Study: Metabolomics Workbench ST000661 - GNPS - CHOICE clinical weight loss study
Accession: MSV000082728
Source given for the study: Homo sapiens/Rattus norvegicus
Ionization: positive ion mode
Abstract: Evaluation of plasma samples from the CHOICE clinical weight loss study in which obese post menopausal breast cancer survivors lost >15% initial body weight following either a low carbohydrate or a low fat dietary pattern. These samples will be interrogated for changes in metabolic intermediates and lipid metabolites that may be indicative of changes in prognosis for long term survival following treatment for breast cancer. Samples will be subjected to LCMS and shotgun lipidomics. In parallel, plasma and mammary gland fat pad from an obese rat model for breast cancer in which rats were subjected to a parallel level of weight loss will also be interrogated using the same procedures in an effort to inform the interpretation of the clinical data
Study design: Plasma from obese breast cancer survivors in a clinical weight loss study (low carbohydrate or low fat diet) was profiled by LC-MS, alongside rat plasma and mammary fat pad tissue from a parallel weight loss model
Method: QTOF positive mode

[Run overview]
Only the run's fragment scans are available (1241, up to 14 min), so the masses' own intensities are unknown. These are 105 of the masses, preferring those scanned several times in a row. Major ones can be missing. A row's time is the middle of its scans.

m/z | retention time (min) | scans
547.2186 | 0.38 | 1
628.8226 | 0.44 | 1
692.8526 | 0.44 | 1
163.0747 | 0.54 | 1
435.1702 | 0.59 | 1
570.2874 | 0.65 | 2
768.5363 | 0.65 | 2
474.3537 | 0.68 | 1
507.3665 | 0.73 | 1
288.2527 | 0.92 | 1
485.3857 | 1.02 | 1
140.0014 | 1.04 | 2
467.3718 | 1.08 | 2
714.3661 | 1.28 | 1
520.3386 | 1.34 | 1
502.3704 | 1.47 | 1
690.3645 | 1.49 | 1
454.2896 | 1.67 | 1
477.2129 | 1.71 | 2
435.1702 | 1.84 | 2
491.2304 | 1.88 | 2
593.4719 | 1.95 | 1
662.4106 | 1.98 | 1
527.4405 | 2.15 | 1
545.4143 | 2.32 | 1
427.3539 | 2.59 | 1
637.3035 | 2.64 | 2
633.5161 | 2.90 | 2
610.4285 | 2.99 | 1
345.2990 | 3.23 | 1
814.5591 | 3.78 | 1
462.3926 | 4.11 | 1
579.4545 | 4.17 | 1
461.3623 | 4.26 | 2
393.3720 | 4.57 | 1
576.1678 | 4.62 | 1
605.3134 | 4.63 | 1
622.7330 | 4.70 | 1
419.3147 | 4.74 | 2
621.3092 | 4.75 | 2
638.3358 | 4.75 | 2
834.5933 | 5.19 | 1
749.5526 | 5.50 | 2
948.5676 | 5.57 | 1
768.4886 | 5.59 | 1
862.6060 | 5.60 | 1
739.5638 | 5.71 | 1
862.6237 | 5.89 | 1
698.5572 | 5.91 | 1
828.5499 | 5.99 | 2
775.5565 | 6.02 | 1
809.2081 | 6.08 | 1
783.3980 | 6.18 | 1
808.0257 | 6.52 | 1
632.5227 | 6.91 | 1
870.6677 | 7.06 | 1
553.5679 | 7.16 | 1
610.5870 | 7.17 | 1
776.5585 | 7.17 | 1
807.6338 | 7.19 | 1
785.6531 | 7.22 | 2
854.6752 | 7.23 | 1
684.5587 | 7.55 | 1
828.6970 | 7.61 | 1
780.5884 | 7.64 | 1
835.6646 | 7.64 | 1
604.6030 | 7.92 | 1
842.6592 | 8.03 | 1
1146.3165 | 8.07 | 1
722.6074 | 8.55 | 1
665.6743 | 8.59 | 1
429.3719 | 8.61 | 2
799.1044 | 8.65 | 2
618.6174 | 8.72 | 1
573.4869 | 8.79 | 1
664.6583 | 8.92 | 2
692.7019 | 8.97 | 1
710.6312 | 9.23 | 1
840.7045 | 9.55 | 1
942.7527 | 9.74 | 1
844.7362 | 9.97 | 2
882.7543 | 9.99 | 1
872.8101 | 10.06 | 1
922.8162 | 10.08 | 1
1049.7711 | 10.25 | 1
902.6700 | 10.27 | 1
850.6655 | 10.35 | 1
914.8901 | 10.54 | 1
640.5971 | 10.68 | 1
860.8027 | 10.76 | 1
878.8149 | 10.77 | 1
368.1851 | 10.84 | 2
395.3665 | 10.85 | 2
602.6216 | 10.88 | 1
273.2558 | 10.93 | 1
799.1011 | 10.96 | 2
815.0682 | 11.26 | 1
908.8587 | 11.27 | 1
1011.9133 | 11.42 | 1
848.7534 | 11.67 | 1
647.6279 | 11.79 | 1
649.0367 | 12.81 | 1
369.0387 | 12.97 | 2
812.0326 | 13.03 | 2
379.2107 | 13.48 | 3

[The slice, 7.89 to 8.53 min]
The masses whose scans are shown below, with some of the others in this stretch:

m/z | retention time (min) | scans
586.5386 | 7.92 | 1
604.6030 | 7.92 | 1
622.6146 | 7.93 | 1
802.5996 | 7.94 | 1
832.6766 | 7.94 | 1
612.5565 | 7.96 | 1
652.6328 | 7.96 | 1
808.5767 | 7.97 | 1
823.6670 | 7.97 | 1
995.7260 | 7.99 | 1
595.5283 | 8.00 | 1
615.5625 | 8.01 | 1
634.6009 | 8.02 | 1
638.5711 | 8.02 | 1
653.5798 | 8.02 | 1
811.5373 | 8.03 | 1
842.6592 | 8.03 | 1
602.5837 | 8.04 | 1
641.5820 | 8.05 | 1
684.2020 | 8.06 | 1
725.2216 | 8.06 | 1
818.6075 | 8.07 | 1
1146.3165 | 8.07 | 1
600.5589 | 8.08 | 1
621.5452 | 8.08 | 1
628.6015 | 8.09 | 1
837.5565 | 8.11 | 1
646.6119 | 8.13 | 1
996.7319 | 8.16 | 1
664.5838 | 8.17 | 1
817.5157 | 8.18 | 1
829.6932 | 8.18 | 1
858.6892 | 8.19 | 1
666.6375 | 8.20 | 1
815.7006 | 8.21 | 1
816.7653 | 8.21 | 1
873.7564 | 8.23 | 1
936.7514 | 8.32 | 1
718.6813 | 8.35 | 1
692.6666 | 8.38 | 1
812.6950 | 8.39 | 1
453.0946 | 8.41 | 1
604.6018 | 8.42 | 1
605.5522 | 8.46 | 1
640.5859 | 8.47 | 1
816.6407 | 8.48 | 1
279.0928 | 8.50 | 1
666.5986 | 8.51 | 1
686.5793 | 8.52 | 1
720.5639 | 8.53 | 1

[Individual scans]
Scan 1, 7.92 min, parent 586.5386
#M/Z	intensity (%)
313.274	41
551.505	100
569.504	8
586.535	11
Fragments are those of a diacylglycerol. Mass fits DG 16:0_16:0, C35H68O5, as [M+NH4]+.
Peak formulas, by exact mass:
- 586.535 precursor
- 551.505 C35H67O4+ (H2O + NH3 lost)
- 313.274 C19H37O3+

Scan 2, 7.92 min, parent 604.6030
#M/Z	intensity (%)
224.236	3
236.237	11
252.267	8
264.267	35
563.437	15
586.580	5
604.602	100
Tentative composition C40H78NO2+. Likely class: Sphingolipids. This scan alone may not settle the call.
Peak formulas, by exact mass:
- 604.602 precursor
- 264.267 C18H34N+
- 236.237 C16H30N+
- 224.236 C15H30N+

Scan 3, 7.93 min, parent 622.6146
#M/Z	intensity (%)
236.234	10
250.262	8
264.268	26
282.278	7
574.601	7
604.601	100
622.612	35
Ion C40H80NO3+, likely [M+H]+ of C40H79NO3; structure open. Likely class: Sphingolipids.
Peak formulas, by exact mass:
- 622.612 precursor
- 604.601 C40H78NO2+ (H2O lost)
- 282.278 C18H36NO+
- 264.268 C18H34N+

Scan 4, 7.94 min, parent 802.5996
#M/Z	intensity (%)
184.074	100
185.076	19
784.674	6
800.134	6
[M+H]+ of PC 36:2;O, C44H84NO9P.
Peak formulas, by exact mass:
- 184.074 C5H15NO4P+

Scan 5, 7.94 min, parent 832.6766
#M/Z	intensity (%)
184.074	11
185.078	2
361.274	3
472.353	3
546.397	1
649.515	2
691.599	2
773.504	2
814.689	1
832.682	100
Fragments are those of a phosphatidylcholine. Mass fits PC 39:0, C47H94NO8P, as [M+H]+. Only the total of carbons and double bonds is known.
Peak formulas, by exact mass:
- 832.682 precursor
- 691.599 C40H84O6P+ (C7H11NO2 lost)
- 649.515 C36H74O7P+ (C11H21NO lost)
- 472.353 C26H51NO4P+
- 361.274 C23H37O3+
- 184.074 C5H15NO4P+

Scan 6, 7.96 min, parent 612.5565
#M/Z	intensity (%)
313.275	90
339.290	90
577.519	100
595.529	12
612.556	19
The fragments point to diacylglycerol: DG 16:0_18:1, C37H70O5, [M+NH4]+. Chain lengths come from the fragments; sn-positions and double-bond positions are open.
Peak formulas, by exact mass:
- 612.556 precursor
- 595.529 C37H71O5+ (NH3 lost)
- 577.519 C37H69O4+ (H2O + NH3 lost)
- 339.290 C21H39O3+
- 313.275 C19H37O3+

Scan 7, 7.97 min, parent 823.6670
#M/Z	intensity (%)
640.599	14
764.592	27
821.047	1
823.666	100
Ion C46H93N2NaO6P+, likely [M+Na]+ of C46H93N2O6P; structure open. Likely class: Sphingolipids.
Peak formulas, by exact mass:
- 823.666 precursor
- 764.592 C43H84NNaO6P+ (C3H9N lost)
- 640.599 C41H79NNaO2+ (C5H14NO4P lost)

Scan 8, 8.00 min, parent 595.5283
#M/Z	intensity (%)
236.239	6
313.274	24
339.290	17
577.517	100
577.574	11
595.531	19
Appears at about the same time as scan 6, and the two masses fit one molecule, C37H70O5, as [M+NH4]+ there and [M+H]+ here. So this ion is probably C37H71O5+.
Peak formulas, by exact mass:
- 595.531 precursor
- 577.517 C37H69O4+ (H2O lost)
- 339.290 C21H39O3+
- 313.274 C19H37O3+

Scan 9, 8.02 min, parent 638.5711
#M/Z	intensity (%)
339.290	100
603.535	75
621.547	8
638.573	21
Level 3: DG 18:1_18:1 | C39H72O5 | [M+NH4]+.
Peak formulas, by exact mass:
- 638.573 precursor
- 621.547 C39H73O5+ (NH3 lost)
- 603.535 C39H71O4+ (H2O + NH3 lost)
- 339.290 C21H39O3+

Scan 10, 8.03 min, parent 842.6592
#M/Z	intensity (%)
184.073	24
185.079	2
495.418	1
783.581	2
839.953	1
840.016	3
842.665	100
Fragments are those of a phosphatidylcholine. Mass fits PC 40:2, C48H92NO8P, as [M+H]+.
Peak formulas, by exact mass:
- 842.665 precursor
- 495.418 C27H60O5P+
- 184.073 C5H15NO4P+

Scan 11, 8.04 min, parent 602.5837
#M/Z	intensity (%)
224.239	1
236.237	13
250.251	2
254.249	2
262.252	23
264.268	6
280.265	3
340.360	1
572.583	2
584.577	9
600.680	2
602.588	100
Ion formula C40H76NO2+; adduct and structure open.
Peak formulas, by exact mass:
- 602.588 precursor
- 584.577 C40H74NO+ (H2O lost)
- 340.360 C22H46NO+
- 280.265 C18H34NO+
- 264.268 C18H34N+
- 262.252 C18H32N+
- 254.249 C16H32NO+
- 236.237 C16H30N+
- 224.239 C15H30N+

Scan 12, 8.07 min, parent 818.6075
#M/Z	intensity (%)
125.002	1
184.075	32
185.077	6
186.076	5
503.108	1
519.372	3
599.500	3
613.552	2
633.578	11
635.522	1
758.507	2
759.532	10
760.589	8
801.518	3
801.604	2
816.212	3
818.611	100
Ion C48H85NO7P+, likely [M+H]+ of C48H84NO7P; structure open. Likely class: Glycerophospholipids.
Peak formulas, by exact mass:
- 818.611 precursor
- 759.532 C45H76O7P+ (C3H9N lost)
- 184.075 C5H15NO4P+

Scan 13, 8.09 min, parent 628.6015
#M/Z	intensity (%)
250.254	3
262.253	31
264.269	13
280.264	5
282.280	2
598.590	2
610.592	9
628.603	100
Ion formula C42H78NO2+; adduct and structure open.
Peak formulas, by exact mass:
- 628.603 precursor
- 610.592 C42H76NO+ (H2O lost)
- 598.590 C41H76NO+ (CH2O lost)
- 282.280 C18H36NO+
- 280.264 C18H34NO+
- 264.269 C18H34N+
- 262.253 C18H32N+
- 250.254 C17H32N+

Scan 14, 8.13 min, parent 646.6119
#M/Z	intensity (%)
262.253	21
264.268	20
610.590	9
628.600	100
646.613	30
Ion formula C42H80NO3+; adduct and structure open. Likely class: Sphingolipids.
Peak formulas, by exact mass:
- 646.613 precursor
- 628.600 C42H78NO2+ (H2O lost)
- 610.590 C42H76NO+ (2 H2O lost)
- 264.268 C18H34N+
- 262.253 C18H32N+

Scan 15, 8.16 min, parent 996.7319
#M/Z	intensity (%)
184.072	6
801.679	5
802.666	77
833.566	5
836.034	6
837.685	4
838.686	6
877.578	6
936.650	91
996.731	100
[M+Na]+ of Hex2Cer 42:1;O2, C54H103NO13. This ion alone may not settle the call.

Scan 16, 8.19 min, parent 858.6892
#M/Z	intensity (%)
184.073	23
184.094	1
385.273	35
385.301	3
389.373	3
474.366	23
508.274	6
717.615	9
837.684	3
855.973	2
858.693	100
Fragments are those of a phosphatidylcholine. Mass fits PC 41:1, C49H96NO8P, as [M+H]+. Only the total of carbons and double bonds is known.
Peak formulas, by exact mass:
- 858.693 precursor
- 717.615 C42H86O6P+ (C7H11NO2 lost)
- 184.073 C5H15NO4P+

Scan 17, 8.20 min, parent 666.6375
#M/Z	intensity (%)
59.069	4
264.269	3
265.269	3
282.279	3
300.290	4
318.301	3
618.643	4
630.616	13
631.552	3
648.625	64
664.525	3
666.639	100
Tentative composition C42H84NO4+. The call may need more than this one scan.

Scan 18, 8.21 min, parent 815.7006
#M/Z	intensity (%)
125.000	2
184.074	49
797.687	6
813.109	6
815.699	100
Lipid: SM 42:1;O2 (C47H95N2O6P, [M+H]+). Only the total of carbons and double bonds is known.
Peak formulas, by exact mass:
- 815.699 precursor
- 797.687 C47H94N2O5P+ (H2O lost)
- 184.074 C5H15NO4P+
- 125.000 C2H6O4P+

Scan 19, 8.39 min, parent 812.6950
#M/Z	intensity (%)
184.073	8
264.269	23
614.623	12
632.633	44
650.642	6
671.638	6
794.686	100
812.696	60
Ion C48H94NO8+, likely [M+H]+ of C48H93NO8; structure open. Likely class: Sphingolipids.
Peak formulas, by exact mass:
- 812.696 precursor
- 794.686 C48H92NO7+ (H2O lost)
- 671.638 C45H83O3+
- 650.642 C42H84NO3+ (C6H10O5 lost)
- 632.633 C42H82NO2+ (C6H12O6 lost)
- 614.623 C42H80NO+ (C6H14O7 lost)
- 264.269 C18H34N+

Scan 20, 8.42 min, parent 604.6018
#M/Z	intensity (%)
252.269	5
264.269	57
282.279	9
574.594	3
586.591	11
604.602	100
Ion formula C40H78NO2+; adduct and structure open. Likely class: Sphingolipids.
Peak formulas, by exact mass:
- 604.602 precursor
- 586.591 C40H76NO+ (H2O lost)
- 574.594 C39H76NO+ (CH2O lost)
- 282.279 C18H36NO+
- 264.269 C18H34N+
- 252.269 C17H34N+

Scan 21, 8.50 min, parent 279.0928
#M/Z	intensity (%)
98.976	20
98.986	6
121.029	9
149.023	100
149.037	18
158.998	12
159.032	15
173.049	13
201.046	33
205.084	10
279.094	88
Ion formula C18H16OP+; adduct and structure open. Much of the strong signal is not assigned to this ion.

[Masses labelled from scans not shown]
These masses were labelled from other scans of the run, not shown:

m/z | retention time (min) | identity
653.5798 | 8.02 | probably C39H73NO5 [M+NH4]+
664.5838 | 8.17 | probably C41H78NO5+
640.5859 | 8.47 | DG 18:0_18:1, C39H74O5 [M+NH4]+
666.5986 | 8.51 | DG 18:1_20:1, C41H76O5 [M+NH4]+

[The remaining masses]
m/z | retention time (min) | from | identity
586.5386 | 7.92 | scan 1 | DG 16:0_16:0, C35H68O5 [M+NH4]+
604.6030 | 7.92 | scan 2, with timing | probably [M+H-H2O]+ of the molecule that gives 622.6146 (C40H79NO3)
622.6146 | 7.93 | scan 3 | probably C40H79NO3 [M+H]+
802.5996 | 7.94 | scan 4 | PC 36:2;O, C44H84NO9P [M+H]+
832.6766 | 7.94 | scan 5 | PC 39:0, C47H94NO8P [M+H]+
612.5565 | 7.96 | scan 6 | DG 16:0_18:1, C37H70O5 [M+NH4]+
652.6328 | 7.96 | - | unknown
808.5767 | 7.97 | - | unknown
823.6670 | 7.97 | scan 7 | probably C46H93N2O6P [M+Na]+
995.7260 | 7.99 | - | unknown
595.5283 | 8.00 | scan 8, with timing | probably [M+H]+ of the molecule that gives 612.5565 (DG 16:0_18:1)
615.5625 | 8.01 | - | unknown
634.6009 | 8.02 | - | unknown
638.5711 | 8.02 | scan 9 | DG 18:1_18:1, C39H72O5 [M+NH4]+
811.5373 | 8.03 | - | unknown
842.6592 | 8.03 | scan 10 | PC 40:2, C48H92NO8P [M+H]+
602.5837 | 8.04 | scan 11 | C40H76NO2+
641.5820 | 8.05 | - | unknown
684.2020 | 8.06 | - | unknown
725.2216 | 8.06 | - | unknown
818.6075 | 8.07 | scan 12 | probably C48H84NO7P [M+H]+
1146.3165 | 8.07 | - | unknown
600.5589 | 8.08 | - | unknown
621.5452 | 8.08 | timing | probably [M+H]+ of the molecule that gives 638.5711 (DG 18:1_18:1)
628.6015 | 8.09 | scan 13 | C42H78NO2+
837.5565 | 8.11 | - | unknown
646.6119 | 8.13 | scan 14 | C42H80NO3+
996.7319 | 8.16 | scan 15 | likely Hex2Cer 42:1;O2, C54H103NO13 [M+Na]+
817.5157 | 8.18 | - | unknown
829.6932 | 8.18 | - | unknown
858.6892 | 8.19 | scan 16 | PC 41:1, C49H96NO8P [M+H]+
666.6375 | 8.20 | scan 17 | tentatively C42H84NO4+
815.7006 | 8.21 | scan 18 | SM 42:1;O2, C47H95N2O6P [M+H]+
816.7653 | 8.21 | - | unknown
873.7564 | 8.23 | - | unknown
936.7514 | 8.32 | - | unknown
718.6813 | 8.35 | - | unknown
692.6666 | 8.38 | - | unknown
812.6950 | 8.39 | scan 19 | probably C48H93NO8 [M+H]+
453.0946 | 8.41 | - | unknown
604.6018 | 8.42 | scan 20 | C40H78NO2+
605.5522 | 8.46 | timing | probably [M+H-H2O]+ of the molecule that gives 640.5859 (DG 18:0_18:1)
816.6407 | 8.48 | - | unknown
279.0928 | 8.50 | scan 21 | probably C18H16OP+ (the spectrum may be mixed)
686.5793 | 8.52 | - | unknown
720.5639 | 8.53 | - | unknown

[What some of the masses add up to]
- At 7.93 min, 2 masses probably come from one molecule, C40H79NO3: 622.6146 [M+H]+ and 604.6030 [M+H-H2O]+.
- At 7.96 min, 2 masses probably come from one molecule, DG 16:0_18:1 (C37H70O5): 612.5565 [M+NH4]+ and 595.5283 [M+H]+.
- At 8.02 min, 2 masses probably come from one molecule, DG 18:1_18:1 (C39H72O5): 638.5711 [M+NH4]+ and 621.5452 [M+H]+.
- At 8.47 min, 2 masses probably come from one molecule, DG 18:0_18:1 (C39H74O5): 640.5859 [M+NH4]+ and 605.5522 [M+H-H2O]+.